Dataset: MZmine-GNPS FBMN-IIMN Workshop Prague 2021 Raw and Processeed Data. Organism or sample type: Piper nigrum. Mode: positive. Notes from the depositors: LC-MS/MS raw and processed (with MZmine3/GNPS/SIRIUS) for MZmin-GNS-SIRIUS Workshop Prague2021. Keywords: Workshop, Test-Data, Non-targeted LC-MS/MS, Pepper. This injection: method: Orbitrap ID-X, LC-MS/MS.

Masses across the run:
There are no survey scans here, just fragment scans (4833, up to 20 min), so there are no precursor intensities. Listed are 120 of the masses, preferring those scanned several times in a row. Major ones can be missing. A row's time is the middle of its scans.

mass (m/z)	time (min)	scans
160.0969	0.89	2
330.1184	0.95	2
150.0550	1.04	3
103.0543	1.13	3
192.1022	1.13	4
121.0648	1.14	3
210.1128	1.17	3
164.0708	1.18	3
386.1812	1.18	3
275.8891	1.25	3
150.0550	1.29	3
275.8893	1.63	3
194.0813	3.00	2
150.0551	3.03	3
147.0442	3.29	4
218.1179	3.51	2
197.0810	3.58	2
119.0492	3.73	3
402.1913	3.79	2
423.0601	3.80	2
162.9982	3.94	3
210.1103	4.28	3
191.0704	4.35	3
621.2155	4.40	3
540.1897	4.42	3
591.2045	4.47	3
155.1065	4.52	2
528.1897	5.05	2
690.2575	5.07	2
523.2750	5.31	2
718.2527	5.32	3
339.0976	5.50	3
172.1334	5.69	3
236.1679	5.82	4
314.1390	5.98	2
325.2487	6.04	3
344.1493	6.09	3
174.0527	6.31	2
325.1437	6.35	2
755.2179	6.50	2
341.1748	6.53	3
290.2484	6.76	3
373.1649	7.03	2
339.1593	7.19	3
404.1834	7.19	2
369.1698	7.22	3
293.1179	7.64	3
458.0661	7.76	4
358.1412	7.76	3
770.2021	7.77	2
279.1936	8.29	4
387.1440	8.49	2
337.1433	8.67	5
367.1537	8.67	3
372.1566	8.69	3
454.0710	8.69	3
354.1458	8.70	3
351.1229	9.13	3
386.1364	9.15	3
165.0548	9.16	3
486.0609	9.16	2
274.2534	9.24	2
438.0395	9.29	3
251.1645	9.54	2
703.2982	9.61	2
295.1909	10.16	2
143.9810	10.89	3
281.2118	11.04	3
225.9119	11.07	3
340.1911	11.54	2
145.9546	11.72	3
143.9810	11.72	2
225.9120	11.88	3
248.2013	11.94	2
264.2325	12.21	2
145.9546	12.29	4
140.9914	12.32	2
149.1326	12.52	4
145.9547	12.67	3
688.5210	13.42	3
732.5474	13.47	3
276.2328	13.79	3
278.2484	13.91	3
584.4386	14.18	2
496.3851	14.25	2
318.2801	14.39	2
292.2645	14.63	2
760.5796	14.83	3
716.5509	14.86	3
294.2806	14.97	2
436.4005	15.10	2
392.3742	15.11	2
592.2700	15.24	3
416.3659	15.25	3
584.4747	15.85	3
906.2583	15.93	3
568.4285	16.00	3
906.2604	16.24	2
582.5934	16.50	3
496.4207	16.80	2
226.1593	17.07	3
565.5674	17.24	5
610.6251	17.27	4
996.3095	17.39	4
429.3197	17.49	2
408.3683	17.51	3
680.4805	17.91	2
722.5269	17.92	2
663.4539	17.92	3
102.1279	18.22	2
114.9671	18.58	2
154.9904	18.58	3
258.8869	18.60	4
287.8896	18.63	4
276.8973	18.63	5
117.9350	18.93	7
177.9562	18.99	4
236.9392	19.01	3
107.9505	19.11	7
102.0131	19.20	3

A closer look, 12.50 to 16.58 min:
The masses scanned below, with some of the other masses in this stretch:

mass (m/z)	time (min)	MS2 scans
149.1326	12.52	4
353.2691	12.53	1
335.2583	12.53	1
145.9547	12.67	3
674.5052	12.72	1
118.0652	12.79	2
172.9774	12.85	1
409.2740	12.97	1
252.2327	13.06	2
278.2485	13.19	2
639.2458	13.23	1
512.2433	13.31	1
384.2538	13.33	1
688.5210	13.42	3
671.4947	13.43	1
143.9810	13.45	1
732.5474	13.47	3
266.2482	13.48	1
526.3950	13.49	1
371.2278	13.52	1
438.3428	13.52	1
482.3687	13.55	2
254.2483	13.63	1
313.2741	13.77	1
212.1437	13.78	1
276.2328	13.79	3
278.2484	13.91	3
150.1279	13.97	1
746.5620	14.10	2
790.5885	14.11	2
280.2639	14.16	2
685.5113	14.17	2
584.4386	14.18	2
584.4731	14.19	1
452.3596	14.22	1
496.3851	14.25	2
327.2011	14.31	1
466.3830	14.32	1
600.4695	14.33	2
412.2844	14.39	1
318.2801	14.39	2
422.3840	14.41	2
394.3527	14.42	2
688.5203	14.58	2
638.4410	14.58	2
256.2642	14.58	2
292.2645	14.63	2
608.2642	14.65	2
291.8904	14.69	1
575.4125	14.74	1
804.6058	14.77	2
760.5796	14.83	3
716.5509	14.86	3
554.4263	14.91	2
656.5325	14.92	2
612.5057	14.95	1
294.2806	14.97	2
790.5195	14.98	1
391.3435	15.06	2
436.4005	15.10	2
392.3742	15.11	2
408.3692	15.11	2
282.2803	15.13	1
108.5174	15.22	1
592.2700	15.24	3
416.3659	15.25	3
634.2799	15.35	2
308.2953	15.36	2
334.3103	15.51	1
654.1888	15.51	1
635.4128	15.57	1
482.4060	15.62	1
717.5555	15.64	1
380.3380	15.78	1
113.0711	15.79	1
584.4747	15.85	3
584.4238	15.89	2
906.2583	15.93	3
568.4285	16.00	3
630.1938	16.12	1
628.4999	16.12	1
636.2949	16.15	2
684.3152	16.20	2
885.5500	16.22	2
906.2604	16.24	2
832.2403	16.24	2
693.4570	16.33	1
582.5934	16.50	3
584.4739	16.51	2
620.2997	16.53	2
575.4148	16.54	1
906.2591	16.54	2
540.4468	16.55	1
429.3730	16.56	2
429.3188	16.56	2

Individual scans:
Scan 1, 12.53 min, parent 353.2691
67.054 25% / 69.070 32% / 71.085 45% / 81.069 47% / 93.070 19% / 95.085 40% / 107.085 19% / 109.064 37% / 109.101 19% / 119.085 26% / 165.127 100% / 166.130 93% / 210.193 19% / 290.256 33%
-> Ion formula probably C21H37O4+. Estimated probability 0.80.
Peak assignments: 67.054 C5H7+ | 69.070 C5H9+ | 71.085 C5H11+ | 81.069 C6H9+ | 93.070 C7H9+ | 95.085 C7H11+ | 107.085 C8H11+ | 109.064 C7H9O+ | 109.101 C8H13+ | 119.085 C9H11+ | 165.127 C11H17O+ loss of C10H20O3

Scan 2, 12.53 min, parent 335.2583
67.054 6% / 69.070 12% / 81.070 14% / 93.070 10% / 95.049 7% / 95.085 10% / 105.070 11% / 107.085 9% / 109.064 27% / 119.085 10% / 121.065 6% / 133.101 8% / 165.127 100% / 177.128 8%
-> C21H35O3+; most likely C21H34O3 as [M+H]+. No structure assigned. Estimated probability 0.79.
Peak assignments: 67.054 C5H7+ | 69.070 C5H9+ | 81.070 C6H9+ | 93.070 C7H9+ | 95.049 C6H7O+ | 95.085 C7H11+ | 105.070 C8H9+ | 107.085 C8H11+ | 109.064 C7H9O+ | 119.085 C9H11+ | 121.065 C8H9O+ | 133.101 C10H13+ | 165.127 C11H17O+ loss of C10H18O2 | 177.128 C12H17O+ loss of C9H18O2

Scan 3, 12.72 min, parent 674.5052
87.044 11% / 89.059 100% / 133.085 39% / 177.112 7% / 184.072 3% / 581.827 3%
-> C33H72NO12+; most likely C33H68O12 as [M+NH4]+. No structure assigned. Estimated probability 0.93.
Peak assignments: 87.044 C4H7O2+ | 89.059 C4H9O2+ | 133.085 C6H13O3+ | 177.112 C8H17O4+
Possible structures for C33H68O12 [M+NH4]+ (probability): CCCCCCCCCCCOCCOCCOCCOCCOCCOCCOCCOCCOCCOCCOCCO 26% | CCCCCCCCCC(C)OCCOCCOCCOCCOCCOCCOCCOCCOCCOCCOCCO (in silico) 4% | other 70%

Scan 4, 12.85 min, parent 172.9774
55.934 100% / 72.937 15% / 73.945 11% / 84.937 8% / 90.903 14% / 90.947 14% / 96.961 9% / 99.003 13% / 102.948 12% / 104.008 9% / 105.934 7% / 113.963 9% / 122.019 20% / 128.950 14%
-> Likely inorganic or metal-containing ion. Estimated probability 0.80.

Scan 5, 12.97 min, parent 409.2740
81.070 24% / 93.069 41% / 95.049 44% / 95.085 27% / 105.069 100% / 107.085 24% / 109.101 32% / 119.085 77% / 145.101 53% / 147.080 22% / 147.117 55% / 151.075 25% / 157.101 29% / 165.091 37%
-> Ion formula C27H37O3+; adduct and structure open. Estimated probability 0.99.
Peak assignments: 81.070 C6H9+ | 93.069 C7H9+ | 95.049 C6H7O+ | 95.085 C7H11+ | 105.069 C8H9+ | 107.085 C8H11+ | 109.101 C8H13+ | 119.085 C9H11+ | 145.101 C11H13+ | 147.080 C10H11O+ | 147.117 C11H15+ | 151.075 C9H11O2+ | 157.101 C12H13+ | 165.091 C10H13O2+

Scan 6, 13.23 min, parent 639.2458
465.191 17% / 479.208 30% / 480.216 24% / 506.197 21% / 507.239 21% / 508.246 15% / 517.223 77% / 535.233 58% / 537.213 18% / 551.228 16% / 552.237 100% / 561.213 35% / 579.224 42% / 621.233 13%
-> C35H35N4O8+; most likely C35H34N4O8 as [M+H]+. No structure assigned. Estimated probability 0.94. Class: Tetrapyrroles and derivatives.
Peak assignments: 480.216 C31H30NO4+ loss of C4H5N3O4 | 508.246 C33H34NO4+ loss of C2HN3O4 | 517.223 C32H29N4O3+ loss of C3H6O5 | 551.228 C32H31N4O5+ loss of C3H4O3 | 552.237 C34H34NO6+ loss of CHN3O2 | 561.213 C33H29N4O5+ loss of C2H6O3 | 621.233 C35H33N4O7+ loss of H2O

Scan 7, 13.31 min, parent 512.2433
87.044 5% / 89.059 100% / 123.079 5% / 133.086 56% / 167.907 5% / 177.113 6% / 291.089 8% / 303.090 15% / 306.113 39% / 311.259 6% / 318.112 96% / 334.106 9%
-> Small ions: 133.086 C6H13O3+, 89.059 C4H9O2+. No confident formula. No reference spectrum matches.

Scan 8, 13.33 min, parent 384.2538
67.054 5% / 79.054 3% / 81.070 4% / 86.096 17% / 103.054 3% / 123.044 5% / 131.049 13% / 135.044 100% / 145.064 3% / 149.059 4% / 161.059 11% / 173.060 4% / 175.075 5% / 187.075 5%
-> Level 2: guineensine | C24H33NO3 | [M+H]+ | CC(C)CNC(=O)C=CC=CCCCCCCC=Cc1ccc2c(c1)OCO2 The spectrum does not place double bonds or branches.
Peak assignments: 67.054 C5H7+ | 79.054 C6H7+ | 81.070 C6H9+ | 86.096 C5H12N+ | 103.054 C8H7+ | 123.044 C7H7O2+ | 131.049 C9H7O+ | 135.044 C8H7O2+ | 145.064 C10H9O+ | 149.059 C9H9O2+ | 161.059 C10H9O2+ | 173.060 C11H9O2+ | 175.075 C11H11O2+ | 187.075 C12H11O2+ loss of C12H23NO

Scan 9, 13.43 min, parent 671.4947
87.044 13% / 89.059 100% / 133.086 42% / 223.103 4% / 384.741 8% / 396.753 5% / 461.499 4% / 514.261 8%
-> C34H71O12+; most likely C34H70O12 as [M+H]+. No structure assigned. Estimated probability 0.96. Class: Organooxygen compounds.
Peak assignments: 87.044 C4H7O2+ | 89.059 C4H9O2+ | 133.086 C6H13O3+
Possible structures for C34H70O12 [M+H]+ (probability): CCCCCCCCCCCCOCCOCCOCCOCCOCCOCCOCCOCCOCCOCCOCCO 46% | other 54%

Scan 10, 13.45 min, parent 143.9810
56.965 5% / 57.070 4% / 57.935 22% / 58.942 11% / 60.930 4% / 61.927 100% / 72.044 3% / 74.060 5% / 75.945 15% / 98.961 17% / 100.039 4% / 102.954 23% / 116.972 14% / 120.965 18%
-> Likely inorganic or metal-containing ion. Estimated probability 0.80.

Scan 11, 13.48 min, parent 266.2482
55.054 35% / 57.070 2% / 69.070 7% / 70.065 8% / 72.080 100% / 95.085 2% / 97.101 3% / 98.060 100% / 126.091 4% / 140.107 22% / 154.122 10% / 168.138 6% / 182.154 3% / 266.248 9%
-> Ion formula C17H32NO+; adduct and structure open. Estimated probability 1.00. Class: Pyrrolidines.
Peak assignments: 55.054 C4H7+ | 69.070 C5H9+ loss of C12H23NO | 70.065 C4H8N+ loss of C13H24O | 72.080 C4H10N+ loss of C13H22O | 98.060 C5H8NO+ loss of C12H24 | 126.091 C7H12NO+ loss of C10H20 | 140.107 C8H14NO+ loss of C9H18 | 154.122 C9H16NO+ loss of C8H16 | 168.138 C10H18NO+ loss of C7H14 | 266.248 C17H32NO+ (precursor)

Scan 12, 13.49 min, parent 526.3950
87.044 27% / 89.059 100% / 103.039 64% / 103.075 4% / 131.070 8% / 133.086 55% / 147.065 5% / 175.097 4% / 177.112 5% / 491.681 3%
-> C26H56NO9+; most likely C26H52O9 as [M+NH4]+. No structure assigned. Estimated probability 0.98. Class: Carboxylic acids and derivatives.
Peak assignments: 87.044 C4H7O2+ | 89.059 C4H9O2+ | 103.039 C4H7O3+ | 103.075 C5H11O2+ | 131.070 C6H11O3+ | 133.086 C6H13O3+ | 147.065 C6H11O4+ | 175.097 C8H15O4+ | 177.112 C8H17O4+
Possible structures for C26H52O9 [M+NH4]+ (probability): CCCCCCCCCCCCOC(=O)COCCOCCOCCOCCOCCOCCO (in silico) 12% | other 88%

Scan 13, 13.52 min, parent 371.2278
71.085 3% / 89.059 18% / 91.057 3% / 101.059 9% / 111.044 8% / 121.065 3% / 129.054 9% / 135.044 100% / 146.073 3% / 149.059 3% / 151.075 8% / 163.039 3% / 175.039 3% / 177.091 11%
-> Ion formula probably C16H35O9+. This spectrum alone may not be enough to confirm it. Estimated probability 0.66.
Peak assignments: 89.059 C4H9O2+ | 101.059 C5H9O2+ | 111.044 C6H7O2+ | 129.054 C6H9O3+ | 135.044 C8H7O2+ | 151.075 C9H11O2+ | 177.091 C11H13O2+
Possible structures for C16H34O9 [M+H]+ (probability): Octaethylene glycol, OCCOCCOCCOCCOCCOCCOCCOCCO 48% | other 52%

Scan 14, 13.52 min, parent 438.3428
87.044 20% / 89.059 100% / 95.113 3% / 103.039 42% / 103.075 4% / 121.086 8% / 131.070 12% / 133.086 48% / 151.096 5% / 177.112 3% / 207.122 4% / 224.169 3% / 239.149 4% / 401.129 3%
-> C22H48NO7+; most likely C22H44O7 as [M+NH4]+. No structure assigned. Estimated probability 0.95. Class: Carboxylic acids and derivatives.
Peak assignments: 87.044 C4H7O2+ | 89.059 C4H9O2+ | 103.039 C4H7O3+ | 103.075 C5H11O2+ | 121.086 C5H13O3+ | 131.070 C6H11O3+ | 133.086 C6H13O3+ | 151.096 C6H15O4+ | 207.122 C9H19O5+ | 239.149 C10H23O6+ loss of C12H25NO
Possible structures for C22H44O7 [M+NH4]+ (probability): CCCCCCCCCCCCOC(=O)COCCOCCOCCOCCO (in silico) 12% | 3,6,9,12,15-Pentaoxaheptacosanoicacid, CCCCCCCCCCCCOCCOCCOCCOCCOCC(=O)O 5% | other 83%

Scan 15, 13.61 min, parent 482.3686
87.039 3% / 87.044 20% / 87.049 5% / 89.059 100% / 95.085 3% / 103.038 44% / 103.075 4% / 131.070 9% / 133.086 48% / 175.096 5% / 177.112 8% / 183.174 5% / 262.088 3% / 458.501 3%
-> C24H52NO8+; most likely C24H48O8 as [M+NH4]+. No structure assigned. Estimated probability 0.97.
Peak assignments: 87.044 C4H7O2+ | 89.059 C4H9O2+ | 103.038 C4H7O3+ | 103.075 C5H11O2+ | 131.070 C6H11O3+ | 133.086 C6H13O3+ | 175.096 C8H15O4+ | 177.112 C8H17O4+ | 183.174 C12H23O+

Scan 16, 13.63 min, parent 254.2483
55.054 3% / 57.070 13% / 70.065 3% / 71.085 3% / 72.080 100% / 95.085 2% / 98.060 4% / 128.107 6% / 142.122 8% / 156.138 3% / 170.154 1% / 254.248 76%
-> Ion formula C16H32NO+; adduct and structure open. Estimated probability 1.00. Class: Pyrrolidines.
Peak assignments: 57.070 C4H9+ loss of C12H23NO | 72.080 C4H10N+ loss of C12H22O | 128.107 C7H14NO+ loss of C9H18 | 142.122 C8H16NO+ loss of C8H16 | 254.248 C16H32NO+ (precursor)

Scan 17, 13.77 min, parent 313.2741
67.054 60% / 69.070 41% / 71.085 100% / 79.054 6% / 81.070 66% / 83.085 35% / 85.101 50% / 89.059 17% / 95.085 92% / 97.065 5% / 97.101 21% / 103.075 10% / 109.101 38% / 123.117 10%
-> Ion formula C19H37O3+; adduct and structure open. Estimated probability 1.00. Class: Glycerolipids.
Peak assignments: 67.054 C5H7+ | 69.070 C5H9+ | 71.085 C5H11+ | 79.054 C6H7+ | 81.070 C6H9+ | 83.085 C6H11+ | 85.101 C6H13+ | 95.085 C7H11+ | 97.065 C6H9O+ | 97.101 C7H13+ | 103.075 C5H11O2+ | 109.101 C8H13+ | 123.117 C9H15+ loss of C10H22O3

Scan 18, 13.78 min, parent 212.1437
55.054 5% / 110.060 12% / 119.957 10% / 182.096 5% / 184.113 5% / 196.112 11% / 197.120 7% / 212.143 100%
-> Ion formula probably C15H18N+. Estimated probability 0.79.
Peak assignments: 55.054 C4H7+ loss of C11H11N | 182.096 C13H12N+ loss of C2H6 | 196.112 C14H14N+ loss of CH4 | 197.120 C14H15N+• | 212.143 C15H18N+ (precursor)

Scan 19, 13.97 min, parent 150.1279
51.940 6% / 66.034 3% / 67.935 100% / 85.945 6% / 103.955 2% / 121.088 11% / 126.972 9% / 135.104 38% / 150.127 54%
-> Ion formula C10H16N+; adduct and structure open.

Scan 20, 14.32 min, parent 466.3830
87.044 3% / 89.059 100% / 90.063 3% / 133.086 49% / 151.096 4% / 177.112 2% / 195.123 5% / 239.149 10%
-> Small ions: 133.086 C6H13O3+, 89.059 C4H9O2+. No confident formula. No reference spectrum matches.

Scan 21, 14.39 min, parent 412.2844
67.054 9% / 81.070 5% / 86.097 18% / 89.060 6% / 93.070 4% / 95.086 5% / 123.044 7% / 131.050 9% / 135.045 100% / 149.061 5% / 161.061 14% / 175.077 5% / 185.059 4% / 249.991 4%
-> Small ions: 123.044 C7H7O2+, 89.060 C4H9O2+, 86.097 C5H12N+, 67.054 C5H7+. No confident formula. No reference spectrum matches.

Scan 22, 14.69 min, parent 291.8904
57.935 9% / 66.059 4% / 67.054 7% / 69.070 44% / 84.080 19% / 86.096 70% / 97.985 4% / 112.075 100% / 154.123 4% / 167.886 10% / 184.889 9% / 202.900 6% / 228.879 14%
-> Small ions: 86.096 C5H12N+, 84.080 C5H10N+, 69.070 C5H9+, 67.054 C5H7+. No confident formula. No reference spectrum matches.

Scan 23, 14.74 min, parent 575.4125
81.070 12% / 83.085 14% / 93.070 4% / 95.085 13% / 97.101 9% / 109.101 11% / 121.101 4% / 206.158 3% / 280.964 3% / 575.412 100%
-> Small ions: 121.101 C9H13+, 109.101 C8H13+, 97.101 C7H13+, 95.085 C7H11+, 93.070 C7H9+, 83.085 C6H11+, 81.070 C6H9+. Candidate ion formulas, none certain: C35H59O4S+ 0.26. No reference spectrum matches.

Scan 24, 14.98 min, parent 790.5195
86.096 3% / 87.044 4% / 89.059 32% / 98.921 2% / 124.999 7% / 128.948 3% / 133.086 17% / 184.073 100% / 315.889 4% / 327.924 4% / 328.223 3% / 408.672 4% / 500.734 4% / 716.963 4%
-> Small ions: 133.086 C6H13O3+, 89.059 C4H9O2+. No confident formula. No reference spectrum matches.

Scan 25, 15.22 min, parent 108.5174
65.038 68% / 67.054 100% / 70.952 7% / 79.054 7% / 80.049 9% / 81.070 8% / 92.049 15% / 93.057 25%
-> No confident formula. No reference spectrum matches.

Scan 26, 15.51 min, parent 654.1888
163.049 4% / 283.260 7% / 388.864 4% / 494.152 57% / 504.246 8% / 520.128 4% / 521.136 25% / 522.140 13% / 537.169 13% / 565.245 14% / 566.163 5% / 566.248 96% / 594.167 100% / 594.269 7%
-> Mass differences fit C2H4O2 to 594.167. Candidate ion formulas, none certain: C30H37KN3O9S+ 0.20. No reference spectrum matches.

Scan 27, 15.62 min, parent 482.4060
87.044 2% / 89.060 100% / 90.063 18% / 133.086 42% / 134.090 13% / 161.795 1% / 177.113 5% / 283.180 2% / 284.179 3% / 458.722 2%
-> Ion formula probably C25H56NO7+. This spectrum alone may not be enough to confirm it. Estimated probability 0.64.
Possible structures for C25H52O7 [M+NH4]+ (probability): CCCCCCCCCCCCCOCCOCCOCCOCCOCCOCCO 14% | CCCCCCCCCCCC(C)OCCOCCOCCOCCOCCOCCO (in silico) 3% | other 83%

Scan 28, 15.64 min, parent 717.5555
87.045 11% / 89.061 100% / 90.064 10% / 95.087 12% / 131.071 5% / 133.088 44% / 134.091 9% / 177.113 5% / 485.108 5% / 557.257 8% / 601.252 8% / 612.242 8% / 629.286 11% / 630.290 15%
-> Ion formula probably C36H78NO12+. What was isolated is the M+1 isotope of that ion.

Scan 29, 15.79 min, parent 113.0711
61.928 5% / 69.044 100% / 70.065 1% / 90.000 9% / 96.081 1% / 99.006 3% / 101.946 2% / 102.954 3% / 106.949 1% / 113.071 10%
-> [M+H]+ of C5H8N2O; a weak lead is OCCn1ccnc1 or something close to it. Estimated probability 0.51.
Peak assignments: 69.044 C3H5N2+ loss of C2H4O | 113.071 C5H9N2O+ (precursor)
Possible structures for C5H8N2O [M+H]+ (probability): OCCn1ccnc1 36% | other 64%

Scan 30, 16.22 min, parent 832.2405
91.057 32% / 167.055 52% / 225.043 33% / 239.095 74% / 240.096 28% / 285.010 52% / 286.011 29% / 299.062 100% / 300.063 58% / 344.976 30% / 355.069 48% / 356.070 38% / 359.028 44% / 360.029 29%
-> Likely siloxane background ion. Estimated probability 0.95.

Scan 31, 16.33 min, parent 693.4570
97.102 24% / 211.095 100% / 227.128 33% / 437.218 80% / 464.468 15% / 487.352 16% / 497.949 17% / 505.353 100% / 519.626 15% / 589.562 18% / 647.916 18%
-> Ion formula probably C37H66NaO10+.
Peak assignments: 97.102 C7H13+ | 211.095 C11H15O4+ | 505.353 C30H49O6+

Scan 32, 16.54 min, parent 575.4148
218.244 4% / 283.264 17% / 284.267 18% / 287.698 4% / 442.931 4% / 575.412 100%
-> Ion formula probably C29H60NaO9+. This ion alone may not settle the call.

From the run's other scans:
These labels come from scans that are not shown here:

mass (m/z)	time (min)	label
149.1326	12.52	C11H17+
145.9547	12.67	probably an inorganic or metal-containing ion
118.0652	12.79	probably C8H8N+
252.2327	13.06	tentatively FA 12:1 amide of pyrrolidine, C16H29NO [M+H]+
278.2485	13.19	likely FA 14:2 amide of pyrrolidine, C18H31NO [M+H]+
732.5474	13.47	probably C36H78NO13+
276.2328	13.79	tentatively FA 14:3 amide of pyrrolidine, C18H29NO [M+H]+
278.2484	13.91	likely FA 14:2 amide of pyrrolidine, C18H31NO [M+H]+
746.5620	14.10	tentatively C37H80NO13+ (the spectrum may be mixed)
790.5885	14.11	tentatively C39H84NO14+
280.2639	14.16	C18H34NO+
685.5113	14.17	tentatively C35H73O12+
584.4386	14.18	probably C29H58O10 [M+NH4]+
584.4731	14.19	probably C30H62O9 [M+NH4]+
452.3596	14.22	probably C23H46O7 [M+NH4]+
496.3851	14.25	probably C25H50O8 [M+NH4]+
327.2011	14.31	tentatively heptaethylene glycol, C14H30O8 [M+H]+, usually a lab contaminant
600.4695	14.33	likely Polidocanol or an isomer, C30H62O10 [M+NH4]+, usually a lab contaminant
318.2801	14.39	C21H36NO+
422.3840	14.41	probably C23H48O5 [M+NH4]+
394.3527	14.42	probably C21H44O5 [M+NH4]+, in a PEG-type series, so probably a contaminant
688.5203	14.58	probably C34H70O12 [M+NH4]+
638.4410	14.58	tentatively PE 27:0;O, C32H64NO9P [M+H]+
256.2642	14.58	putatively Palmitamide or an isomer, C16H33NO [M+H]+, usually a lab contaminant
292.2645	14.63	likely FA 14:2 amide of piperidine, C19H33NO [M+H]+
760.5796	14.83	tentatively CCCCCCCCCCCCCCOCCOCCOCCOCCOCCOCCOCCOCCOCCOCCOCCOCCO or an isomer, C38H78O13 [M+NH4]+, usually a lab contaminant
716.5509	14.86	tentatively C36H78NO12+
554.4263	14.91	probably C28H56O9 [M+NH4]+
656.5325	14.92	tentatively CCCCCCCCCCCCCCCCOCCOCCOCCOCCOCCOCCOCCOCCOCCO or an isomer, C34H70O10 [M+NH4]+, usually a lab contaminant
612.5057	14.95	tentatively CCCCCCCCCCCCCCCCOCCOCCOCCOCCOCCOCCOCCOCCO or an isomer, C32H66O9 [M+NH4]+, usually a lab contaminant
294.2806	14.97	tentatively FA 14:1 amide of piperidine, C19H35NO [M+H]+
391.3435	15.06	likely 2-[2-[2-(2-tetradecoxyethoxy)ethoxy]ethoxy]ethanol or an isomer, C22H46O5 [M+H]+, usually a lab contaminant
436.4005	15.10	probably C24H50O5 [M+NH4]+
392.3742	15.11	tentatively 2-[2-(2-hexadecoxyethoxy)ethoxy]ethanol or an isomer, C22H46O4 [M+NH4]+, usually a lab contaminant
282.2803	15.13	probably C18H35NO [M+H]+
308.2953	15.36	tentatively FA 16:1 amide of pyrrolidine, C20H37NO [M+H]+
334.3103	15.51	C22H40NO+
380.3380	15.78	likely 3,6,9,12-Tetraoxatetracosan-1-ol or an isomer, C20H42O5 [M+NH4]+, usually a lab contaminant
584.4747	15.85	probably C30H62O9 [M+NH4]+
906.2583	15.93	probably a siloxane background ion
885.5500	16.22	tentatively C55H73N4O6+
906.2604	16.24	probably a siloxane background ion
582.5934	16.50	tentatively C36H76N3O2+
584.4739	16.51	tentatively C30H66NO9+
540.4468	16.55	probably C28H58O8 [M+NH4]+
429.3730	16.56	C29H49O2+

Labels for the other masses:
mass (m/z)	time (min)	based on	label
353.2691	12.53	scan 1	tentatively C21H37O4+
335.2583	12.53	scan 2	probably C21H34O3 [M+H]+
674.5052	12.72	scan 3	probably C33H68O12 [M+NH4]+
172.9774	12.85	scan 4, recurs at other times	probably an inorganic or metal-containing ion (perhaps background, or a peak's tail)
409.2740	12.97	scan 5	C27H37O3+
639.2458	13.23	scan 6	probably C35H34N4O8 [M+H]+
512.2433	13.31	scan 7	unlabelled
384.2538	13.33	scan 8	putatively guineensine or an isomer, C24H33NO3 [M+H]+
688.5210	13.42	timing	probably [M+NH4]+ of the molecule that gives 671.4947 (C34H70O12)
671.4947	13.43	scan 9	probably C34H70O12 [M+H]+
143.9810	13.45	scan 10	probably an inorganic or metal-containing ion
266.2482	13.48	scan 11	C17H32NO+
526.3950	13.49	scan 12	probably C26H52O9 [M+NH4]+
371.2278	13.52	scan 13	tentatively C16H35O9+
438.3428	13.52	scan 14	probably C22H44O7 [M+NH4]+
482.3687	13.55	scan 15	probably C24H48O8 [M+NH4]+
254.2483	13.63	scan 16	C16H32NO+
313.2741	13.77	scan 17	C19H37O3+
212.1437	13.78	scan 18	tentatively C15H18N+
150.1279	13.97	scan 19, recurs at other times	probably C10H16N+ (perhaps background, or a peak's tail)
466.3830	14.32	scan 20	unlabelled
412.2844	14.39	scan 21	unlabelled
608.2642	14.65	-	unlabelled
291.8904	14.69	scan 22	unlabelled
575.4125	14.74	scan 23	unlabelled
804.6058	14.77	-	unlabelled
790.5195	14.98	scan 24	unlabelled
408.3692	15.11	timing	probably [M+NH4]+ of the molecule that gives 391.3435 (C22H46O5), usually a lab contaminant
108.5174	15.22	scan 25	unlabelled
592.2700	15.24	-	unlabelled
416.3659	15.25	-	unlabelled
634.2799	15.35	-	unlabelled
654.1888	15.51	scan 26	unlabelled
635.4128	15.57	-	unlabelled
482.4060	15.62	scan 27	tentatively C25H56NO7+
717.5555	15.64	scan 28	perhaps an isotope peak of C36H78NO12+
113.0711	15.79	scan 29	tentatively OCCn1ccnc1 or an isomer, C5H8N2O [M+H]+
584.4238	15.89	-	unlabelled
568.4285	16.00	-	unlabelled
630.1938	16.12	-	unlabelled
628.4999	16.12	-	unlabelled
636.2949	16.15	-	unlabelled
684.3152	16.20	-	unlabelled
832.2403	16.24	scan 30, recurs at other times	probably a siloxane background ion (perhaps background, or a peak's tail)
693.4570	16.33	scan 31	tentatively C37H66NaO10+
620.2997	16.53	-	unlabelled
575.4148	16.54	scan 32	tentatively C29H60NaO9+
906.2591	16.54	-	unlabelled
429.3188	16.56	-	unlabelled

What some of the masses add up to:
- At 13.43 min, 2 masses probably come from one molecule, C34H70O12: 671.4947 [M+H]+ and 688.5210 [M+NH4]+.
- At 15.06 min, 2 masses probably come from one molecule, likely 2-[2-[2-(2-tetradecoxyethoxy)ethoxy]ethoxy]ethanol or an isomer (C22H46O5), usually a lab contaminant: 391.3435 [M+H]+ and 408.3692 [M+NH4]+.